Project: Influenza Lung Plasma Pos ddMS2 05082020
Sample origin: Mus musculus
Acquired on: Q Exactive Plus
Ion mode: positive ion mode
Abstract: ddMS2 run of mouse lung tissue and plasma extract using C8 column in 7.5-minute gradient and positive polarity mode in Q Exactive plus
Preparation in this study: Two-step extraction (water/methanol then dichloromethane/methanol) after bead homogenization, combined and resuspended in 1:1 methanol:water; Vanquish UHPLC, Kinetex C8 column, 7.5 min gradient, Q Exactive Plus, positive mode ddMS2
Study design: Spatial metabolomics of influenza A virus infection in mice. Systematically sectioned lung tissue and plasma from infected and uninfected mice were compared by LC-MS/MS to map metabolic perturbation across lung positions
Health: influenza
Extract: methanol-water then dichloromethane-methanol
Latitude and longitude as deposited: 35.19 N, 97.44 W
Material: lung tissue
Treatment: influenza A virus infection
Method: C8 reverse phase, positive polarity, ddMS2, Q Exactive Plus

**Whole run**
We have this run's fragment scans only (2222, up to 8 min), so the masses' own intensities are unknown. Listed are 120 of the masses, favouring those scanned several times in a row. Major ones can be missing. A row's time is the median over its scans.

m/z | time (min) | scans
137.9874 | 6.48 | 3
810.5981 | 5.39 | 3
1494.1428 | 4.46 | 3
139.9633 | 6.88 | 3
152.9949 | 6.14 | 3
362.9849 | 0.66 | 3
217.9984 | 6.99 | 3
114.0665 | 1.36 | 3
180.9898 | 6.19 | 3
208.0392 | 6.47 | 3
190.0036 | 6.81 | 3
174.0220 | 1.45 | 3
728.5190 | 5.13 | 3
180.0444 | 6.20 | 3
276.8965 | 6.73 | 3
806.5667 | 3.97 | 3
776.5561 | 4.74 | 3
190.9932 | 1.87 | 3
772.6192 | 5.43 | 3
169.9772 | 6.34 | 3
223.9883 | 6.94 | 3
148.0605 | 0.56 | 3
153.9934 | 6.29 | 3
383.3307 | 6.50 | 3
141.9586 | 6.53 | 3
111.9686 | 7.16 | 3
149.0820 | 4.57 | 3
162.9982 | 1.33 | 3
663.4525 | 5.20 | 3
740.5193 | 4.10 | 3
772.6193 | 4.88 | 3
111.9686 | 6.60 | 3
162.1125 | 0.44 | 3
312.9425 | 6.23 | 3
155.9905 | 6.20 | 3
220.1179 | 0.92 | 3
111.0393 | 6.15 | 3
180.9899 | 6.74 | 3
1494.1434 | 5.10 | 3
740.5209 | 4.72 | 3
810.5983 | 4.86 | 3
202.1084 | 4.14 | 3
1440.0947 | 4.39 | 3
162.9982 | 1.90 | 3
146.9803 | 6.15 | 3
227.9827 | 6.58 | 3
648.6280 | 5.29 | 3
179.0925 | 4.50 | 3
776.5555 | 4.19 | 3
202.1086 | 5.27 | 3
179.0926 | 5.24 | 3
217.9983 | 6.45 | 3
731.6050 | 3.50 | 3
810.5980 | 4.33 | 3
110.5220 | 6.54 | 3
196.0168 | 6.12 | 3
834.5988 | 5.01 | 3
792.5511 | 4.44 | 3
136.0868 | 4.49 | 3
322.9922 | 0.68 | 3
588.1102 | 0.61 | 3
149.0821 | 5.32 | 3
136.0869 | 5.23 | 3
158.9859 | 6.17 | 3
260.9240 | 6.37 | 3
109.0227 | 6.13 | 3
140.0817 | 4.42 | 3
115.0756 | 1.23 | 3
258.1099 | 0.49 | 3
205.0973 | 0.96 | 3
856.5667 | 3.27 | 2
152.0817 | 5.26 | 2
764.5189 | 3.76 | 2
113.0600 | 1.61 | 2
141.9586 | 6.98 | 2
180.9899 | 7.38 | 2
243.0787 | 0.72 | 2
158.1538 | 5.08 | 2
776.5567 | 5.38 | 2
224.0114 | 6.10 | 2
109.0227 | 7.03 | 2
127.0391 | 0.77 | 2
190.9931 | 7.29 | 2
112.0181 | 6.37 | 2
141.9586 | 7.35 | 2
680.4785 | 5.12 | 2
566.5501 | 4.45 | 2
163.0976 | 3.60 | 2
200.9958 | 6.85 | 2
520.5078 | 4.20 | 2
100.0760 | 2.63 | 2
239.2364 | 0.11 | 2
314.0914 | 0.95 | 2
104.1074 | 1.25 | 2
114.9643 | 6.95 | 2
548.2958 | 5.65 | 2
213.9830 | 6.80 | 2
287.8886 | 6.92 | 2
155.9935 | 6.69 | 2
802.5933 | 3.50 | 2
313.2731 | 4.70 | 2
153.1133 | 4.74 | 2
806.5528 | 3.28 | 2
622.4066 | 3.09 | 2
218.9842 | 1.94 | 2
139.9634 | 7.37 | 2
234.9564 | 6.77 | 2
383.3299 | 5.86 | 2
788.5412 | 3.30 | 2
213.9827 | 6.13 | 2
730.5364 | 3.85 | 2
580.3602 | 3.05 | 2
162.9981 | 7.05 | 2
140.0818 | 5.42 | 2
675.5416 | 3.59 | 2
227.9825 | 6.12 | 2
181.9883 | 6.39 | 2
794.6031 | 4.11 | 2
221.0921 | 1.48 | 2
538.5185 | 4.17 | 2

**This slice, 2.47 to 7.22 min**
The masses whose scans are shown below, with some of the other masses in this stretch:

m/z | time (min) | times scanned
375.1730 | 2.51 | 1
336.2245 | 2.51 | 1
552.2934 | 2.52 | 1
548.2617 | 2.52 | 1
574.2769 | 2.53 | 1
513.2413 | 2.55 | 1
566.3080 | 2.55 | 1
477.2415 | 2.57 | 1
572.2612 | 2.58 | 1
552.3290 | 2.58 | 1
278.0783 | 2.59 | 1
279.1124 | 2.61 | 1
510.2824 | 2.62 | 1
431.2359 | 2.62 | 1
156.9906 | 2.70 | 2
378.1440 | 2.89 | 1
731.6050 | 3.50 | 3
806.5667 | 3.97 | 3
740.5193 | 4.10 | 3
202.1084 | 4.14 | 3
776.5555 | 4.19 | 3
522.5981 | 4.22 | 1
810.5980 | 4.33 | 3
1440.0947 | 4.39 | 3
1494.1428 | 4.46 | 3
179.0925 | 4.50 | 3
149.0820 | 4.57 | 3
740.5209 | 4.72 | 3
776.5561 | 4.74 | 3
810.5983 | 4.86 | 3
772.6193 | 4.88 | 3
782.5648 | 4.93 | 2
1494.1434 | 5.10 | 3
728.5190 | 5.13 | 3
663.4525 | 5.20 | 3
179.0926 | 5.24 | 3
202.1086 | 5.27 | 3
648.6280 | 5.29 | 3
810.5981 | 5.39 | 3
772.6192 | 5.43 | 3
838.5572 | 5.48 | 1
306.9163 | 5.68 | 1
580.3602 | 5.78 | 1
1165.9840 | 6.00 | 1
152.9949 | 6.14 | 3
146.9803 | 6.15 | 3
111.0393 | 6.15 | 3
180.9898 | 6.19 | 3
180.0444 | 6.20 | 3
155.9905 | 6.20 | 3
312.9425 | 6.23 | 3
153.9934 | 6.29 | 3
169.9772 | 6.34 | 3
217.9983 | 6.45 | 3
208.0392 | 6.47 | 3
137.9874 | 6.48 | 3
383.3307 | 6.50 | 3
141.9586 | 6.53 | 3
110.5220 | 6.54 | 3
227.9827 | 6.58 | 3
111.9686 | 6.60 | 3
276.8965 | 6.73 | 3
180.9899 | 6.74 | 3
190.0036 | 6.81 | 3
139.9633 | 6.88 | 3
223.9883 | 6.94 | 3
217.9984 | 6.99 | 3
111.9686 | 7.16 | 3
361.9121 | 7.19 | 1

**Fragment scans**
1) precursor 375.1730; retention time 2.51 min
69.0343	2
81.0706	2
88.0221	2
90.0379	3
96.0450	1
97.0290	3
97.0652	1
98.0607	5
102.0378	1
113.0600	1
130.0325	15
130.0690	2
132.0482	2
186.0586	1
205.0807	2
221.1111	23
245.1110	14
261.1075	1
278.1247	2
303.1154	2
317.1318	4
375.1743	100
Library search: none. Formula candidates: C20H27N2O3S+ 0.52. If right, neutral C20H26N2O3S, [M+H]+. If C20H27N2O3S+: fragment formulas: 261.1075 C14H17N2OS+, 245.1110 C14H17N2S+, 221.1111 C12H17N2S+, 205.0807 C11H13N2S+, 186.0586 C8H12NO2S+, 132.0482 C5H10NOS+, 130.0690 C6H12NS+, 130.0325 C5H8NOS+, 113.0600 C6H9O2+, 102.0378 C4H8NS+, 98.0607 C5H8NO+, 97.0652 C6H9O+, 97.0290 C5H5O2+, 96.0450 C5H6NO+, 90.0379 C3H8NS+, 88.0221 C3H6NS+, 81.0706 C6H9+, 69.0343 C4H5O+.

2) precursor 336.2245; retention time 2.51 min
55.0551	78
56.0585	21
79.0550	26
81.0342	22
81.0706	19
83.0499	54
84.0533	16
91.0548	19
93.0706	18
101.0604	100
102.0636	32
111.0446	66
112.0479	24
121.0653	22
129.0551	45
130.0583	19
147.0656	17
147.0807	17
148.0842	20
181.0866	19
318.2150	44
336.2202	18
The ion is C20H31O4+. The selected precursor is its M+1 isotope peak.

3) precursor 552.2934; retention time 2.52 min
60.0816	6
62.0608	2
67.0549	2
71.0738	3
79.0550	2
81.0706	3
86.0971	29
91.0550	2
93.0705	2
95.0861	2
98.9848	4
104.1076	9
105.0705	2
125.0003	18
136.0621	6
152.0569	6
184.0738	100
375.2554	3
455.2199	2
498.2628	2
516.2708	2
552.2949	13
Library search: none. Formula: undetermined. Low-mass fragments fit 104.1076 C5H14NO+, 86.0971 C5H12N+, 60.0816 C3H10N+.

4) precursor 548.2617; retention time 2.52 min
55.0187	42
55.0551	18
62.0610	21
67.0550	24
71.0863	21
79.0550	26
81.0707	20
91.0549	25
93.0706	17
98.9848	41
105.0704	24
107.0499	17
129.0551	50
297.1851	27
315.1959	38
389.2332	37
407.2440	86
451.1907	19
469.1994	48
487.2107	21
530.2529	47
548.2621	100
Best ion formula, uncertain: C25H43NO10P+.
Peaks: 55.0187 = C3H3O+ | 55.0551 = C4H7+ | 62.0610 = C2H8NO+ | 67.0550 = C5H7+ | 71.0863 = C5H11+ | 79.0550 = C6H7+ | 81.0707 = C6H9+ | 91.0549 = C7H7+ | 93.0706 = C7H9+ | 98.9848 = H4O4P+ | 105.0704 = C8H9+ | 107.0499 = C7H7O+ | 129.0551 = C6H9O3+ | 407.2440 = C23H35O6+ | 451.1907 = C23H32O7P+ | 469.1994 = C23H34O8P+ | 487.2107 = C23H36O9P+ loss of C2H7NO | 530.2529 = C25H41NO9P+ loss of H2O | 548.2621 = C25H43NO10P+ precursor

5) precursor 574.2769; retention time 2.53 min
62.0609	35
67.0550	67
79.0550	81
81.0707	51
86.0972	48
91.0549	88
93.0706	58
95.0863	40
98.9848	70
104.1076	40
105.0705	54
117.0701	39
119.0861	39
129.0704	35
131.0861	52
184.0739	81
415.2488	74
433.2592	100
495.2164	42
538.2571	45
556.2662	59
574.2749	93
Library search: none. Formula candidates: C32H41NNaO7+ 0.60; C29H45KNO8+ 0.12. If right, neutral C32H41NO7, [M+Na]+. If C32H41NNaO7+: fragments: 131.0861 C10H11+, 129.0704 C10H9+, 119.0861 C9H11+, 117.0701 C9H9+, 105.0705 C8H9+, 104.1076 C5H14NO+, 95.0863 C7H11+, 93.0706 C7H9+, 91.0549 C7H7+, 86.0972 C5H12N+, 81.0707 C6H9+, 79.0550 C6H7+, 67.0550 C5H7+, 62.0609 C2H8NO+.

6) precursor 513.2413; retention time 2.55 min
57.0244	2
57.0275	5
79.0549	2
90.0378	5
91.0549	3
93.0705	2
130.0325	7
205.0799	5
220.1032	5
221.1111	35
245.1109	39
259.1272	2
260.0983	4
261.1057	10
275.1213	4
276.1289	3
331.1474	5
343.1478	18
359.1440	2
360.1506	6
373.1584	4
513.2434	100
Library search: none. Formula: undetermined. Low-mass fragments fit 91.0549 C7H7+, 79.0549 C6H7+.

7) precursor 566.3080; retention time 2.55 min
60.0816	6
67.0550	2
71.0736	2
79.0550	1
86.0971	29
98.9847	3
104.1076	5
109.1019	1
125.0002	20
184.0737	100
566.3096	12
Best ion formula, uncertain: C24H50NNaO10P+. Another ion of the same compound would help confirm this.
Peaks: 60.0816 = C3H10N+ | 86.0971 = C5H12N+ | 104.1076 = C5H14NO+ | 566.3096 = C24H50NNaO10P+ precursor

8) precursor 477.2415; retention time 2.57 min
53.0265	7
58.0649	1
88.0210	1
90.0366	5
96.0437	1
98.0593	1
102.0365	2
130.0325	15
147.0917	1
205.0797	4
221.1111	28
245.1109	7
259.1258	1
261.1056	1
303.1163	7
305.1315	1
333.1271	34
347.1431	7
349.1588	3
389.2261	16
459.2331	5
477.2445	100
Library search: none. Formula candidates: C25H37N2O5S+ 0.80. If right, neutral C25H36N2O5S, [M+H]+. If C25H37N2O5S+: fragments: 459.2331 C25H35N2O4S+, 389.2261 C22H33N2O2S+, 349.1588 C18H25N2O3S+, 347.1431 C18H23N2O3S+, 333.1271 C17H21N2O3S+, 245.1109 C14H17N2S+, 221.1111 C12H17N2S+, 205.0797 C11H13N2S+, 147.0917 C9H11N2+, 130.0325 C5H8NOS+. Losses from the precursor: H2O to 459.2331.

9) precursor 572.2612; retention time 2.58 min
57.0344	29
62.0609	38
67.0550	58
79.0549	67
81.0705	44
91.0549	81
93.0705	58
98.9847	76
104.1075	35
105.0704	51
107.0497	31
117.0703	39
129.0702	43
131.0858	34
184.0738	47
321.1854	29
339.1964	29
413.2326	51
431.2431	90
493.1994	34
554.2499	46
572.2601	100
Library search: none. Formula candidates: C27H43NO10P+ 0.77; C32H39NNaO7+ 0.16. If right, neutral C27H42NO10P, [M+H]+. If C27H43NO10P+: fragments: 493.1994 C25H34O8P+, 339.1964 C22H27O3+, 321.1854 C15H30O5P+, 184.0738 C5H15NO4P+, 131.0858 C10H11+, 129.0702 C10H9+, 117.0703 C9H9+, 107.0497 C7H7O+, 105.0704 C8H9+, 104.1075 C5H14NO+, 98.9847 H4O4P+, 93.0705 C7H9+, 91.0549 C7H7+, 81.0705 C6H9+, 79.0549 C6H7+, 67.0550 C5H7+, 62.0609 C2H8NO+, 57.0344 C3H5O+.

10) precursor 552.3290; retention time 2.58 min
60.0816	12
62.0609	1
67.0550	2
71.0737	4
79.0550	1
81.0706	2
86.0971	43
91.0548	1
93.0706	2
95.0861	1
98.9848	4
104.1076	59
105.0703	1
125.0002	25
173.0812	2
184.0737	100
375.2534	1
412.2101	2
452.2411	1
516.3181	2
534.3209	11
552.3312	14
A weak lead: LPC 18:2;O2, C26H50NO9P, [M+H]+.
Peaks: 60.0816 = C3H10N+ | 86.0971 = C5H12N+ | 98.9848 = H4O4P+ | 104.1076 = C5H14NO+ | 125.0002 = C2H6O4P+ | 184.0737 = C5H15NO4P+ | 534.3209 = C26H49NO8P+ loss of H2O | 552.3312 = C26H51NO9P+ precursor

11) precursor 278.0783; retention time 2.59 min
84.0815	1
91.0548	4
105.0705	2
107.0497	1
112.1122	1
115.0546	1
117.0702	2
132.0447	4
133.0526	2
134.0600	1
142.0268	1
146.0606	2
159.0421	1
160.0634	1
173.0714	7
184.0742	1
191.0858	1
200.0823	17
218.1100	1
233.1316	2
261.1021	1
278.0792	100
Best ion formula, uncertain: C15H13NNaO3+.

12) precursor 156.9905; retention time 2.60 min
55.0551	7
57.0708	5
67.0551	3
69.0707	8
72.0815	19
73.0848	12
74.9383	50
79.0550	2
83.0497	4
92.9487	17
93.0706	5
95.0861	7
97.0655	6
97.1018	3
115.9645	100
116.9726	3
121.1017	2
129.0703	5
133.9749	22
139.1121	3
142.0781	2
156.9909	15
Reads as inorganic or metal-containing ion.

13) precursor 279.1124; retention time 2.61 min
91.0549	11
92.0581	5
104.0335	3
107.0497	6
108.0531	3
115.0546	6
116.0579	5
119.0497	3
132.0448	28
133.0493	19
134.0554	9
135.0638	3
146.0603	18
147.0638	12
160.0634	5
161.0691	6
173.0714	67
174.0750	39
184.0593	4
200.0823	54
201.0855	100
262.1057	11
The ion is C17H15N2O2+. This scan alone may not settle the call.

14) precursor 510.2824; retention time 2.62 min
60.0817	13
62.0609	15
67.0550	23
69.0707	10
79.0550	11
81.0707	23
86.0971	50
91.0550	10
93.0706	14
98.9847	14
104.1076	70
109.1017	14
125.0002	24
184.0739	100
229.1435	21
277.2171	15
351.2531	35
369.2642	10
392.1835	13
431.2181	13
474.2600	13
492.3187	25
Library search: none. Formula: undetermined. Low-mass fragments fit 109.1017 C8H13+, 104.1076 C5H14NO+, 93.0706 C7H9+, 91.0550 C7H7+, 86.0971 C5H12N+, 81.0707 C6H9+, 79.0550 C6H7+, 69.0707 C5H9+, 67.0550 C5H7+, 62.0609 C2H8NO+, 60.0817 C3H10N+. Commonly read as 104.1076 (choline), though other structures fit.

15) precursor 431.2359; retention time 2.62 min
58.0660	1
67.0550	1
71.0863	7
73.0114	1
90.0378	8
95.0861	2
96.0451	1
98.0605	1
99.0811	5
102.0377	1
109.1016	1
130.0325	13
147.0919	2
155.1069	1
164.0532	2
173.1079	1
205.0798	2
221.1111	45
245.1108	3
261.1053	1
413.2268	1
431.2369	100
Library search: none. Formula candidates: C24H35N2O3S+ 0.86. If right, neutral C24H34N2O3S, [M+H]+. If C24H35N2O3S+: fragments: 221.1111 C12H17N2S+, 205.0798 C11H13N2S+, 130.0325 C5H8NOS+, 99.0811 C6H11O+, 95.0861 C7H11+, 90.0378 C3H8NS+, 71.0863 C5H11+.

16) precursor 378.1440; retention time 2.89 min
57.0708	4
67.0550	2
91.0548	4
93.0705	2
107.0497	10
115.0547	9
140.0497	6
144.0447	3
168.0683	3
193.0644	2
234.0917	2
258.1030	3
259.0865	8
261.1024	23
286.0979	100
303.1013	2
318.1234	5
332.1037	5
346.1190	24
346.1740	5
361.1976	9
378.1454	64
Best ion formula, uncertain: C21H20N3O4+.
Peaks: 57.0708 = C4H9+ | 91.0548 = C7H7+ | 107.0497 = C7H7O+ | 115.0547 = C9H7+ | 140.0497 = C10H6N+ | 261.1024 = C17H13N2O+ | 286.0979 = C18H12N3O+ loss of C3H8O3 | 332.1037 = C19H14N3O3+ loss of C2H6O | 346.1190 = C20H16N3O3+ loss of CH4O | 378.1454 = C21H20N3O4+ precursor

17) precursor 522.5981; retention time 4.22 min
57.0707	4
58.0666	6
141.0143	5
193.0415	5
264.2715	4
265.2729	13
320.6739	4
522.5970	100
Best ion formula, uncertain: C36H76N+.

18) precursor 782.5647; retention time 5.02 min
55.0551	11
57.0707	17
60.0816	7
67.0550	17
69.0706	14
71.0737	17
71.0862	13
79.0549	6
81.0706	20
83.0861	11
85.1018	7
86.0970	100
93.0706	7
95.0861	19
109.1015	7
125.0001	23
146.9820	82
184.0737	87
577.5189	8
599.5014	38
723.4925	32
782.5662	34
Likely formula C42H82NO8P ([M+Na]+, ion C42H82NNaO8P+). Class: Glycerophospholipids.
Peaks: 55.0551 = C4H7+ | 57.0707 = C4H9+ | 60.0816 = C3H10N+ | 67.0550 = C5H7+ | 69.0706 = C5H9+ | 71.0862 = C5H11+ | 79.0549 = C6H7+ | 81.0706 = C6H9+ | 83.0861 = C6H11+ | 85.1018 = C6H13+ | 86.0970 = C5H12N+ | 93.0706 = C7H9+ | 95.0861 = C7H11+ | 109.1015 = C8H13+ | 146.9820 = C2H5NaO4P+ | 577.5189 = C35H70NaO4+ | 599.5014 = C37H68NaO4+ | 782.5662 = C42H82NNaO8P+ precursor

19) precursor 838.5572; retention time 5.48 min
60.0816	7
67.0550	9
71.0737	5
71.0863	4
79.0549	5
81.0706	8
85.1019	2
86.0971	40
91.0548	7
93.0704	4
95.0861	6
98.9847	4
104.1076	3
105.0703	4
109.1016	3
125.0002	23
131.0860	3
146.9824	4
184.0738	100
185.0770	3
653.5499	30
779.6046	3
Likely the lipid PS 40:5 (C46H80NO10P, [M+H]+). This scan alone may not settle the call.
Peaks: 60.0816 = C3H10N+ | 67.0550 = C5H7+ | 79.0549 = C6H7+ | 81.0706 = C6H9+ | 86.0971 = C5H12N+ | 91.0548 = C7H7+ | 93.0704 = C7H9+ | 95.0861 = C7H11+ | 125.0002 = C2H6O4P+ | 184.0738 = C5H15NO4P+

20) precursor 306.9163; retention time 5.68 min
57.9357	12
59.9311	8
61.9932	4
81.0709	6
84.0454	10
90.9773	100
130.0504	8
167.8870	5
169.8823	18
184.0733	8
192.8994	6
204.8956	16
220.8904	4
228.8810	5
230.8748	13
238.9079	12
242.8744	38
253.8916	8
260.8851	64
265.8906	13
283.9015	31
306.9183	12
Reads as inorganic or metal-containing ion.

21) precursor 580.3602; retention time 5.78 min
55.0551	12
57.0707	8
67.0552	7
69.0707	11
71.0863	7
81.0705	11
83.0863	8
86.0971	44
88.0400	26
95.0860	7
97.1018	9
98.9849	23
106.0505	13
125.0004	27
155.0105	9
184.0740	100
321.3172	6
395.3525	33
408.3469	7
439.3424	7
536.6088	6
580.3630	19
Best ion formula, uncertain: C28H55NO9P+. Class: Glycerophospholipids.
Peaks: 55.0551 = C4H7+ | 57.0707 = C4H9+ | 67.0552 = C5H7+ | 69.0707 = C5H9+ | 71.0863 = C5H11+ | 81.0705 = C6H9+ | 83.0863 = C6H11+ | 86.0971 = C5H12N+ | 88.0400 = C3H6NO2+ | 95.0860 = C7H11+ | 97.1018 = C7H13+ | 98.9849 = H4O4P+ | 106.0505 = C3H8NO3+ | 125.0004 = C2H6O4P+ | 155.0105 = C3H8O5P+ | 184.0740 = C5H15NO4P+ | 321.3172 = C22H41O+ | 395.3525 = C25H47O3+ | 439.3424 = C26H47O5+ | 580.3630 = C28H55NO9P+ precursor

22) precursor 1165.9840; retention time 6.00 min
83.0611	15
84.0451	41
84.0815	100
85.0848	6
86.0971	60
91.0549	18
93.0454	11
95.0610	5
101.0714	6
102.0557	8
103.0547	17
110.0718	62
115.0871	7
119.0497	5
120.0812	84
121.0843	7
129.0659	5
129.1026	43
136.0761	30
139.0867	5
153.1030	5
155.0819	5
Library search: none. Formula: undetermined. Low-mass fragments fit 120.0812 C8H10N+, 115.0871 C5H11N2O+, 110.0718 C5H8N3+, 103.0547 C8H7+, 102.0557 C4H8NO2+, 101.0714 C4H9N2O+, 93.0454 C5H5N2+, 91.0549 C7H7+, 86.0971 C5H12N+, 84.0815 C5H10N+, 84.0451 C4H6NO+, 83.0611 C4H7N2+. Commonly read as 120.0812 (phenylalanine immonium), 110.0718 (histidine immonium), 91.0549 (benzyl or tropylium), though other structures fit.

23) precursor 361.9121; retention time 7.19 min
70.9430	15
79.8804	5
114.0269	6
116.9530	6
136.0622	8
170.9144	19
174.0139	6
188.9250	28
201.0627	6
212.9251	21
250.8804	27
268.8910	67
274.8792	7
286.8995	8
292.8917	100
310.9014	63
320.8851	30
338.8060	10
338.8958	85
Reads as inorganic or metal-containing ion.

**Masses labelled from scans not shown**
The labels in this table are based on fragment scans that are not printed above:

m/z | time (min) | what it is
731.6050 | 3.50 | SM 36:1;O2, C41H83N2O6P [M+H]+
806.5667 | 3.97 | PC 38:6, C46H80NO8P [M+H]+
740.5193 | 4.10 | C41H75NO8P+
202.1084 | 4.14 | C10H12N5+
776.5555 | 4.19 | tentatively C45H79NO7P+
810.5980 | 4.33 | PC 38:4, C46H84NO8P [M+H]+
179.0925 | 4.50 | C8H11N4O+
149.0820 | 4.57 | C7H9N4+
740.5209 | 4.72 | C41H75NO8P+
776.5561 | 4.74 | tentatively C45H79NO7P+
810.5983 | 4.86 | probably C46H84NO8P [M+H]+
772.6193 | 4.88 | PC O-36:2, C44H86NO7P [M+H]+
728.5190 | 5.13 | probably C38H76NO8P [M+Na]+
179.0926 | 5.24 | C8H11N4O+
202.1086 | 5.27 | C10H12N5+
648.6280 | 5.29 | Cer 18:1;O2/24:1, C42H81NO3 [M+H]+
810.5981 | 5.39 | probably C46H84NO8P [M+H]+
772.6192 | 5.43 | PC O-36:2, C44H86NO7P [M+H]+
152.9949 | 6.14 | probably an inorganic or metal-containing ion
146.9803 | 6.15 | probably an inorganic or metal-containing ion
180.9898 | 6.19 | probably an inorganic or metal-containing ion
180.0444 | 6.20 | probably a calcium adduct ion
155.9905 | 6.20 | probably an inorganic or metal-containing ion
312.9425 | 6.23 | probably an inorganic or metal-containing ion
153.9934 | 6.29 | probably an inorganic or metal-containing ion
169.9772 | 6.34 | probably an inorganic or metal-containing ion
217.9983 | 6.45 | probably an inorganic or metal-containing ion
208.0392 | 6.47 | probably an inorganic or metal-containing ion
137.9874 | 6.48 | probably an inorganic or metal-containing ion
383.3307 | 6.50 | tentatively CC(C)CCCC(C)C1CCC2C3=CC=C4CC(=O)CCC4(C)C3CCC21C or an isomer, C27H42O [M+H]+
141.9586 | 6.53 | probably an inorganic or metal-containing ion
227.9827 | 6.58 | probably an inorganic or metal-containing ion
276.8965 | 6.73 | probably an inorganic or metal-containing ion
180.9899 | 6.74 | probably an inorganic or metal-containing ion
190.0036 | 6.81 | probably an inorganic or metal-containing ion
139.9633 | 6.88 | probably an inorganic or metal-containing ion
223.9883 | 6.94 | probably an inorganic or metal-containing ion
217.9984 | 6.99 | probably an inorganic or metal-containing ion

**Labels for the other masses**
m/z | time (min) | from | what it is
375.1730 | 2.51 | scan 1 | unlabelled
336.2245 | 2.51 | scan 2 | perhaps an isotope peak of C20H31O4+
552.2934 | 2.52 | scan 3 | unlabelled
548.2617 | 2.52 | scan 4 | tentatively C25H43NO10P+
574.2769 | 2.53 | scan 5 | unlabelled
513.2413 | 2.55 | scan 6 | unlabelled
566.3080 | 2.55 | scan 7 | tentatively C24H50NNaO10P+
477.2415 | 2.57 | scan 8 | unlabelled
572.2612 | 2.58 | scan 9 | unlabelled
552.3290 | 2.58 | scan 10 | tentatively LPC 18:2;O2, C26H50NO9P [M+H]+
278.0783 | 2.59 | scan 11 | tentatively C15H13NNaO3+
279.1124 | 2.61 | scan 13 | probably C17H15N2O2+
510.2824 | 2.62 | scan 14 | unlabelled
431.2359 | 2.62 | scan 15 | unlabelled
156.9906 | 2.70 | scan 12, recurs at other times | probably an inorganic or metal-containing ion (perhaps background, or a peak's tail)
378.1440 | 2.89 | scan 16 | tentatively C21H20N3O4+
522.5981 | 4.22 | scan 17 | tentatively C36H76N+
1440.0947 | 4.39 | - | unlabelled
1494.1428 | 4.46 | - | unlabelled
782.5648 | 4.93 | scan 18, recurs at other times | probably C42H82NO8P [M+Na]+ (perhaps background, or a peak's tail)
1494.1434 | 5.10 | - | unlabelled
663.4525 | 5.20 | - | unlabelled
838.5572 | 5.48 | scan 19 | likely PS 40:5, C46H80NO10P [M+H]+
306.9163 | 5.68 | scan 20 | probably an inorganic or metal-containing ion
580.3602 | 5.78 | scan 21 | tentatively C28H55NO9P+
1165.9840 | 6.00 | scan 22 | unlabelled
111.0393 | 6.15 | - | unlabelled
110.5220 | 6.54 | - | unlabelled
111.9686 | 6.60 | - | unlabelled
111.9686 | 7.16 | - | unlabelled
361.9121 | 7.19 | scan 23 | probably an inorganic or metal-containing ion